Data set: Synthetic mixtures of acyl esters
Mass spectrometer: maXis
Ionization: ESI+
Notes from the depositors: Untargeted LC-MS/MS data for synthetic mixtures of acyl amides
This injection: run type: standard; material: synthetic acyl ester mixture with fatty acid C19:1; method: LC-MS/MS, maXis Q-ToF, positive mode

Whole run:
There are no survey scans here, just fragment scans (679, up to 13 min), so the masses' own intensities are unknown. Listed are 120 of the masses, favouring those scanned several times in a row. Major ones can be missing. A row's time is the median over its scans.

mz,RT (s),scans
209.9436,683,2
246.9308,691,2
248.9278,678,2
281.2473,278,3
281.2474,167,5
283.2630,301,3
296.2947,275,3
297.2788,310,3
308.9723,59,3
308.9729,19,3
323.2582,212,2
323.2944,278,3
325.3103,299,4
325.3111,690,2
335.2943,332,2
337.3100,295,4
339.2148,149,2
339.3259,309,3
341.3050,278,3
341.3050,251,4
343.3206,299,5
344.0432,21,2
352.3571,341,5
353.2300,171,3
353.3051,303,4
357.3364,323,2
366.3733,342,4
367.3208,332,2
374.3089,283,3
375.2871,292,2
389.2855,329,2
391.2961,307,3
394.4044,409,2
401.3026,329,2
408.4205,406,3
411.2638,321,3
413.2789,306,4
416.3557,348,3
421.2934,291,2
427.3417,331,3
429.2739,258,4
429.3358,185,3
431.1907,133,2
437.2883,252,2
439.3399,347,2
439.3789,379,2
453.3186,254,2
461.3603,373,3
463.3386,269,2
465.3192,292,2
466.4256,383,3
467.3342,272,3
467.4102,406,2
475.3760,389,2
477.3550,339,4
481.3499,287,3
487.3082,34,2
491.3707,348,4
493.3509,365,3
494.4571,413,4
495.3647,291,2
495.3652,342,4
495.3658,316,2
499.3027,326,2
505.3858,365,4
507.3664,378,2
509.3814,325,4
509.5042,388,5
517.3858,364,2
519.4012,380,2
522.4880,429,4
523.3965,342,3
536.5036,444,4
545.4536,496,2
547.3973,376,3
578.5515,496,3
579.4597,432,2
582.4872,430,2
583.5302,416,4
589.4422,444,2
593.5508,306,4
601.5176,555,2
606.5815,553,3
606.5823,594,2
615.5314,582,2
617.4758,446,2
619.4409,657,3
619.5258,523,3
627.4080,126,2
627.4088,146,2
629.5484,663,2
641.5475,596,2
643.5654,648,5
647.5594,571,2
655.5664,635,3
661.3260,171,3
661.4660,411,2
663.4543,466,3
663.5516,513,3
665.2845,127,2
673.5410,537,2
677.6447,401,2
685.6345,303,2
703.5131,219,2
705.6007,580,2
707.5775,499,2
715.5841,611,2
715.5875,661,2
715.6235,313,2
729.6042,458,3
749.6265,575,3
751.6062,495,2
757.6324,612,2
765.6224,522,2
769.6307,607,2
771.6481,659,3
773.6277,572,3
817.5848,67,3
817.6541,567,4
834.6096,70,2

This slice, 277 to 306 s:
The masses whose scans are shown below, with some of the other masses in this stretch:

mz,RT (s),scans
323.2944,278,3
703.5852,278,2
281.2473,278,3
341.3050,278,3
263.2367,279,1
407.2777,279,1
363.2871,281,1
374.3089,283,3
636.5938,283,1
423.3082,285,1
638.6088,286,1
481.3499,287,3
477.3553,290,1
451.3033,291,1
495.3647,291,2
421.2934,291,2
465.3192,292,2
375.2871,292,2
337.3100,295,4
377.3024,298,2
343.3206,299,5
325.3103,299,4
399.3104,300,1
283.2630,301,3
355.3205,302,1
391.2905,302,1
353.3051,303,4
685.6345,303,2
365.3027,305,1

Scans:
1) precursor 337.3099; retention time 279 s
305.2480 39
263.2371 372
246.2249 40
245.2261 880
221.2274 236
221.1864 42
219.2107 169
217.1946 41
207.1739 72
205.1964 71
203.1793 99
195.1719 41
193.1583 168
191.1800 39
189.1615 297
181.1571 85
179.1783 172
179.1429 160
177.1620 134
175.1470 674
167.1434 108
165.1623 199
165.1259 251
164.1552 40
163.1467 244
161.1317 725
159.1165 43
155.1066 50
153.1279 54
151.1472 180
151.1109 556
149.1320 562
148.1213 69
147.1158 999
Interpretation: Likely formula C22H40O2 ([M+H]+, ion C22H41O2+). Class: Fatty Acyls.
Fragment ions:
- 147.1158 C11H15+
- 151.1109 C10H15O+
- 151.1472 C11H19+
- 153.1279 C10H17O+
- 155.1066 C9H15O2+
- 159.1165 C12H15+
- 161.1317 C12H17+
- 167.1434 C11H19O+
- 175.1470 C13H19+
- 179.1429 C12H19O+
- 179.1783 C13H23+
- 193.1583 C13H21O+
- 207.1739 C14H23O+
- 219.2107 C16H27+
- 263.2371 C18H31O+

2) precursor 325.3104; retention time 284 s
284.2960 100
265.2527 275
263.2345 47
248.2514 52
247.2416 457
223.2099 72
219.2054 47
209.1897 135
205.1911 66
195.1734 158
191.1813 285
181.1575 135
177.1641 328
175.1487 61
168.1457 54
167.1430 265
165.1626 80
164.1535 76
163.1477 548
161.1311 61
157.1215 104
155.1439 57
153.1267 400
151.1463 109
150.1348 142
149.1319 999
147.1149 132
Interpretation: Likely formula C21H40O2 ([M+H]+, ion C21H41O2+). Class: Fatty Acyls.
Fragment ions:
- 153.1267 C10H17O+
- 157.1215 C9H17O2+
- 163.1477 C12H19+
- 165.1626 C12H21+
- 167.1430 C11H19O+
- 175.1487 C13H19+
- 177.1641 C13H21+
- 181.1575 C12H21O+
- 195.1734 C13H23O+
- 209.1897 C14H25O+
- 247.2416 C18H31+
- 265.2527 C18H33O+

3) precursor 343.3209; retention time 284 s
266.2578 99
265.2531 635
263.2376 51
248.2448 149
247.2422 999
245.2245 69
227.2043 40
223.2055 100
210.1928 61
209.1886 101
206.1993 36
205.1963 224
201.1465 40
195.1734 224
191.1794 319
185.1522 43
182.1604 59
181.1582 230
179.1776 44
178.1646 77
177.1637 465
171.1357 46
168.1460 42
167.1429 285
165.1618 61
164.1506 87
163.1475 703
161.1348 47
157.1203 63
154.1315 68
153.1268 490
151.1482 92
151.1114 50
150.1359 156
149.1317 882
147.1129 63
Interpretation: Likely formula C21H42O3 ([M+H]+, ion C21H43O3+). Class: Fatty Acyls.
Fragment ions:
- 151.1114 C10H15O+
- 151.1482 C11H19+
- 153.1268 C10H17O+
- 163.1475 C12H19+
- 167.1429 C11H19O+
- 177.1637 C13H21+
- 181.1582 C12H21O+
- 247.2422 C18H31+
- 263.2376 C18H31O+
- 265.2531 C18H33O+

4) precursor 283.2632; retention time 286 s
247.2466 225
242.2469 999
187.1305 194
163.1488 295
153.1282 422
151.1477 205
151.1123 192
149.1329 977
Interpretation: Likely formula C18H34O2 ([M+H]+, ion C18H35O2+).

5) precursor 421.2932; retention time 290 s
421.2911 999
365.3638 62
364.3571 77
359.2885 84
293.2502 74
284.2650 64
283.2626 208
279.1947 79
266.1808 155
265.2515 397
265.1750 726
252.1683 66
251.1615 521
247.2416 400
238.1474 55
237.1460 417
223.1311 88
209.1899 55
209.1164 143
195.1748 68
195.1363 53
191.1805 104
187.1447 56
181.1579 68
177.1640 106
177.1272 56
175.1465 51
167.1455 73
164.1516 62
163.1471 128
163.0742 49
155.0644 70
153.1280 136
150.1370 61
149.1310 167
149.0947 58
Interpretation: Ion formula probably C23H42NaO5+. Another ion of the same compound would help confirm this.
Fragment ions:
- 153.1280 C10H17O+
- 163.0742 C10H11O2+
- 163.1471 C12H19+
- 177.1272 C12H17O+
- 177.1640 C13H21+
- 181.1579 C12H21O+
- 195.1748 C13H23O+
- 209.1164 C12H17O3+
- 209.1899 C14H25O+
- 223.1311 C11H20NaO3+
- 237.1460 C12H22NaO3+
- 247.2416 C18H31+
- 251.1615 C13H24NaO3+
- 265.2515 C18H33O+
- 279.1947 C17H27O3+
- 283.2626 C18H35O2+
- 421.2911 C23H42NaO5+ (precursor)

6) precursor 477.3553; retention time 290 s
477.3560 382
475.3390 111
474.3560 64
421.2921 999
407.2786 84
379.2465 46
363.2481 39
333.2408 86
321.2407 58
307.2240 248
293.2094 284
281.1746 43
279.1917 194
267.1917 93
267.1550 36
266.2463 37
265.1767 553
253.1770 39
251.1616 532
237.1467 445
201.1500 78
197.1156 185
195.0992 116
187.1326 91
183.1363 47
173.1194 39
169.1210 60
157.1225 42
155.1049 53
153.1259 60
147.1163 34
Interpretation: Neutral losses: C4H8 to 421.2921. Formula candidates: C27H50NaO5+, score 0.09.

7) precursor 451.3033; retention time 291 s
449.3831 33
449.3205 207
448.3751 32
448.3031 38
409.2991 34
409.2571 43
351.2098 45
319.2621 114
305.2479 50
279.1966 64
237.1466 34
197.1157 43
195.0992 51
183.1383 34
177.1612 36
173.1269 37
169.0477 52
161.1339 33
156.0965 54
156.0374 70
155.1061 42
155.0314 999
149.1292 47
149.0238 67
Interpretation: Ion formula probably C24H44NaO6+.
Fragment ions:
- 149.0238 C8H5O3+
- 155.0314 C5H8NaO4+
- 155.1061 C9H15O2+
- 169.0477 C6H10NaO4+
- 195.0992 C9H16NaO3+
- 305.2479 C20H33O2+
- 319.2621 C21H35O2+
- 409.2571 C21H38NaO6+
Candidates for C24H44O6 [M+Na]+, with the chance of each:
- Stearolac, CCCCCCCCCCCCCCCCCC(=O)OC(C)C(=O)OC(C)C(=O)O: 0.23
- Sorbitan monooleate, CCCCCCCCC=CCCCCCCCC(=O)OCC(O)C1OCC(O)C1O: 0.08
- not listed: 0.69

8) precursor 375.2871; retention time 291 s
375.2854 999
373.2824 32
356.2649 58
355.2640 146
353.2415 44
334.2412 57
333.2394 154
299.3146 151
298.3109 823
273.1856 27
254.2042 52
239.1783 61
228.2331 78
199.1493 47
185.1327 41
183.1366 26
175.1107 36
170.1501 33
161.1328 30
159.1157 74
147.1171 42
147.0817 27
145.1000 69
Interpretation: Composition C22H40NaO3+; not identified further. Another ion of the same compound would help confirm this.

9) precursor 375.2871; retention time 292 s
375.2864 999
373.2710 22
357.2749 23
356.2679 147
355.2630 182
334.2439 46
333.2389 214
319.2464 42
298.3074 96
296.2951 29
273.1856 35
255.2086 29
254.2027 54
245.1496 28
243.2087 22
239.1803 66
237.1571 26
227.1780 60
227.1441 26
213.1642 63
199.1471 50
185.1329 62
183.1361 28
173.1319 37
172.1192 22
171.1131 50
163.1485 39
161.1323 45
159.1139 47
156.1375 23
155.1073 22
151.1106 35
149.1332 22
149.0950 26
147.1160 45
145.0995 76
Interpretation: Ion formula probably C22H40NaO3+. Another ion of the same compound would help confirm this.
Fragment ions:
- 147.1160 C11H15+
- 149.0950 C10H13O+
- 151.1106 C10H15O+
- 155.1073 C9H15O2+
- 161.1323 C12H17+
- 163.1485 C12H19+
- 173.1319 C13H17+
- 183.1361 C9H20NaO2+
- 185.1329 C14H17+
- 199.1471 C15H19+
- 245.1496 C14H22NaO2+
- 333.2389 C19H34NaO3+
- 357.2749 C22H38NaO2+
- 375.2864 C22H40NaO3+ (precursor)

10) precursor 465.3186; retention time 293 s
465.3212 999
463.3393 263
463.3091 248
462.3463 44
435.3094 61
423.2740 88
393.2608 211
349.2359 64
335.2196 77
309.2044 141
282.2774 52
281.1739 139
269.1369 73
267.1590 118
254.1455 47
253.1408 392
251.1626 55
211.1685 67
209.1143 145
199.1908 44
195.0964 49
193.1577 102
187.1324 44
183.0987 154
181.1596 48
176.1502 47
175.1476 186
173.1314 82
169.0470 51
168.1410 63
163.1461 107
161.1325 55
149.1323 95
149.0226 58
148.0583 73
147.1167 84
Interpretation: Fragments with one fitting formula: 173.1314 C13H17+, 161.1325 C12H17+, 147.1167 C11H15+.

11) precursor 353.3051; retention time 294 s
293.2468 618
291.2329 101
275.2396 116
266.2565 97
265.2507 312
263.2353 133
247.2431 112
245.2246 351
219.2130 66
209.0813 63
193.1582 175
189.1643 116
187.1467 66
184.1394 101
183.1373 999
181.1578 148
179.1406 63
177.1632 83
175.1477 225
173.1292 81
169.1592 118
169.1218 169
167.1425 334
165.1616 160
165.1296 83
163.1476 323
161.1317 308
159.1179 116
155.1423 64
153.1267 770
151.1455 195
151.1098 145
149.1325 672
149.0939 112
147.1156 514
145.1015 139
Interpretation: Likely formula C22H40O3 ([M+H]+, ion C22H41O3+).
Fragment ions:
- 145.1015 C11H13+
- 147.1156 C11H15+
- 153.1267 C10H17O+
- 155.1423 C10H19O+
- 161.1317 C12H17+
- 163.1476 C12H19+
- 167.1425 C11H19O+
- 169.1218 C10H17O2+
- 169.1592 C11H21O+
- 175.1477 C13H19+
- 177.1632 C13H21+
- 181.1578 C12H21O+
- 183.1373 C11H19O2+
- 189.1643 C14H21+
- 193.1582 C13H21O+
- 263.2353 C18H31O+
- 293.2468 C19H33O2+

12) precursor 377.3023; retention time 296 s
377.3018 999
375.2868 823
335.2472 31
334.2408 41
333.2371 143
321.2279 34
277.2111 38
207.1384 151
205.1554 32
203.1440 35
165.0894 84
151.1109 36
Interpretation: Ion formula probably C22H42NaO3+. Another ion of the same compound would help confirm this.

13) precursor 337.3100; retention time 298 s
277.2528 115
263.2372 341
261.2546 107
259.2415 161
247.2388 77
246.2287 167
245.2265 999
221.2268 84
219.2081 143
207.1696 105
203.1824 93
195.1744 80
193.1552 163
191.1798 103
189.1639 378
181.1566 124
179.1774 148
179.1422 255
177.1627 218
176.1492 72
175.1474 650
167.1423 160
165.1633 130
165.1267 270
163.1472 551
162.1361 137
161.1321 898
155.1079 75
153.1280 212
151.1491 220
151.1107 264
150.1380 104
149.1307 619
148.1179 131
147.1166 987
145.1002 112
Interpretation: Likely formula C22H40O2 ([M+H]+, ion C22H41O2+). Class: Fatty Acyls.
Fragment ions:
- 145.1002 C11H13+
- 147.1166 C11H15+
- 151.1107 C10H15O+
- 153.1280 C10H17O+
- 161.1321 C12H17+
- 163.1472 C12H19+
- 165.1267 C11H17O+
- 165.1633 C12H21+
- 167.1423 C11H19O+
- 175.1474 C13H19+
- 177.1627 C13H21+
- 179.1422 C12H19O+
- 191.1798 C14H23+
- 195.1744 C13H23O+
- 221.2268 C16H29+
- 259.2415 C19H31+
- 263.2372 C18H31O+
- 277.2528 C19H33O+

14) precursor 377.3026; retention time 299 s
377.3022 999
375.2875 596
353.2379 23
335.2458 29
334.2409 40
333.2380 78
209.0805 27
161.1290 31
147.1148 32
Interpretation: Composition C22H42NaO3+; not identified further. Another ion of the same compound would help confirm this.

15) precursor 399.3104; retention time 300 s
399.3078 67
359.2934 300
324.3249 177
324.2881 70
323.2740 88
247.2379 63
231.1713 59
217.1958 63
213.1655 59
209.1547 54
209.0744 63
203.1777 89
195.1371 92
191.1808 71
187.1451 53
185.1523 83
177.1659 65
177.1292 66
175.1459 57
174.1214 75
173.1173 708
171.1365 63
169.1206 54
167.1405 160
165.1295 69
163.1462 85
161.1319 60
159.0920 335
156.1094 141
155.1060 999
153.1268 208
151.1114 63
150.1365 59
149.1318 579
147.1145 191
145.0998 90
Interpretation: Likely formula C23H42O5 ([M+H]+, ion C23H43O5+).
Fragment ions:
- 151.1114 C10H15O+
- 153.1268 C10H17O+
- 155.1060 C9H15O2+
- 161.1319 C12H17+
- 173.1173 C9H17O3+
- 185.1523 C11H21O2+
- 195.1371 C12H19O2+
- 399.3078 C23H43O5+ (precursor)

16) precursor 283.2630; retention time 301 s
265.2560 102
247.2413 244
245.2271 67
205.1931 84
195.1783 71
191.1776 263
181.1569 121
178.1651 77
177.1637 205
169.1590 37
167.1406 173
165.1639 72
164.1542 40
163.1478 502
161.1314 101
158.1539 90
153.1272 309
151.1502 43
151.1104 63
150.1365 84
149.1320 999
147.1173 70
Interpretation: Likely formula C18H34O2 ([M+H]+, ion C18H35O2+). A better scan would help confirm this.
Fragment ions:
- 147.1173 C11H15+
- 153.1272 C10H17O+
- 165.1639 C12H21+
- 247.2413 C18H31+
Candidates for C18H34O2 [M+H]+, with the chance of each:
- CC(CCCC(C)(C)O)C1CCC2C(O)CCCC12C: 0.12
- not listed: 0.88

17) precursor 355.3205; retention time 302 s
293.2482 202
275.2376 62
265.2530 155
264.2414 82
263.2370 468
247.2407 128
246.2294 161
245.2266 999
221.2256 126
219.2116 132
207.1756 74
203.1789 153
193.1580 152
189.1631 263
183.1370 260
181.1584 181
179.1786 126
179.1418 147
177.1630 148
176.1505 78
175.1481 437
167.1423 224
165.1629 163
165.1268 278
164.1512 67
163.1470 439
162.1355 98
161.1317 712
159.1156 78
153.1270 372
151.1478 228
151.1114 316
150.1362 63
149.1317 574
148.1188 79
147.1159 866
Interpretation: Likely formula C22H42O3 ([M+H]+, ion C22H43O3+). Class: Fatty Acyls.
Fragment ions:
- 147.1159 C11H15+
- 151.1114 C10H15O+
- 151.1478 C11H19+
- 153.1270 C10H17O+
- 159.1156 C12H15+
- 161.1317 C12H17+
- 163.1470 C12H19+
- 165.1268 C11H17O+
- 165.1629 C12H21+
- 167.1423 C11H19O+
- 175.1481 C13H19+
- 177.1630 C13H21+
- 179.1418 C12H19O+
- 179.1786 C13H23+
- 181.1584 C12H21O+
- 183.1370 C11H19O2+
- 189.1631 C14H21+
- 193.1580 C13H21O+
- 221.2256 C16H29+
- 265.2530 C18H33O+
- 275.2376 C19H31O+
- 293.2482 C19H33O2+

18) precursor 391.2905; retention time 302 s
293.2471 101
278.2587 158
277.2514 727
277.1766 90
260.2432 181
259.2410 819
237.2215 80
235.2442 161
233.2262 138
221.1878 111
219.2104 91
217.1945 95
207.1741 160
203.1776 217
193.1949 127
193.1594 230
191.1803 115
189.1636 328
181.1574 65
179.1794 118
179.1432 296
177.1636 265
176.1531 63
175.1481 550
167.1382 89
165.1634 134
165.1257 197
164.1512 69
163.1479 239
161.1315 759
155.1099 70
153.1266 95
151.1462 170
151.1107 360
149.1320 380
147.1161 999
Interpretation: Fragments with one fitting formula: 165.1634 C12H21+, 163.1479 C12H19+, 161.1315 C12H17+, 147.1161 C11H15+.

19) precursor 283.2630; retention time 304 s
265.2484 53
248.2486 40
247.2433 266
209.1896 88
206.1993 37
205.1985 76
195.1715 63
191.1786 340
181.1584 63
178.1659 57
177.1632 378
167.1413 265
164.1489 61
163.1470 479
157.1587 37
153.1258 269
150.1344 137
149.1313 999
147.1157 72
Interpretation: Composition C18H35O2+; not identified further. A better scan would help confirm this. Some main peaks are unassigned, so the spectrum may be mixed.

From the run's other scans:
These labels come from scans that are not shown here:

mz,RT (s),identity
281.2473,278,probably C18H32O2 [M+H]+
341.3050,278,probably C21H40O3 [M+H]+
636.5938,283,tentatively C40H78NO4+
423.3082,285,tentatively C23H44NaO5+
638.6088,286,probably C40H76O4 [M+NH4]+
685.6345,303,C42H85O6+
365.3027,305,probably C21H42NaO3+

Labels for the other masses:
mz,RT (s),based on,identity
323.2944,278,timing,probably [M+H-H2O]+ of the molecule that gives 341.3050 (C21H40O3)
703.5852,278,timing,probably [2M+Na]+ of the molecule that gives 341.3050 (C21H40O3)
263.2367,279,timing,probably [M+H-H2O]+ of the molecule that gives 281.2473 (C18H32O2)
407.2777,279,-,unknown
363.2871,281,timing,probably [M+Na]+ of the molecule that gives 341.3050 (C21H40O3)
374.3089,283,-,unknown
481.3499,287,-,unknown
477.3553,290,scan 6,unknown
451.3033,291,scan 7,tentatively C24H44NaO6+
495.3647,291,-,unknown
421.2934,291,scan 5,tentatively C23H42NaO5+
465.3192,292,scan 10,unknown
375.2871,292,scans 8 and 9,probably C22H40NaO3+
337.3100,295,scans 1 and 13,probably C22H40O2 [M+H]+
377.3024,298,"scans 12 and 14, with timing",probably [M+Na]+ of the molecule that gives 355.3205 (C22H42O3)
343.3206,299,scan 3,probably C21H42O3 [M+H]+
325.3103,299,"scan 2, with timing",probably [M+H-H2O]+ of the molecule that gives 343.3206 (C21H42O3)
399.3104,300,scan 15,probably C23H42O5 [M+H]+
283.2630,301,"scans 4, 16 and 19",probably C18H34O2 [M+H]+
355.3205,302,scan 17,probably C22H42O3 [M+H]+
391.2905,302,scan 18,unknown
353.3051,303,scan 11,probably C22H40O3 [M+H]+

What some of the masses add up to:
- At 278 s, 2 masses probably come from one molecule, C18H32O2: 281.2473 [M+H]+ and 263.2367 [M+H-H2O]+.
- At 278 s, 4 masses probably come from one molecule, C21H40O3: 341.3050 [M+H]+, 363.2871 [M+Na]+, 323.2944 [M+H-H2O]+ and 703.5852 [2M+Na]+.
- At 299 s, 2 masses probably come from one molecule, C21H42O3: 343.3206 [M+H]+ and 325.3103 [M+H-H2O]+.
- At 302 s, 2 masses probably come from one molecule, C22H42O3: 355.3205 [M+H]+ and 377.3024 [M+Na]+.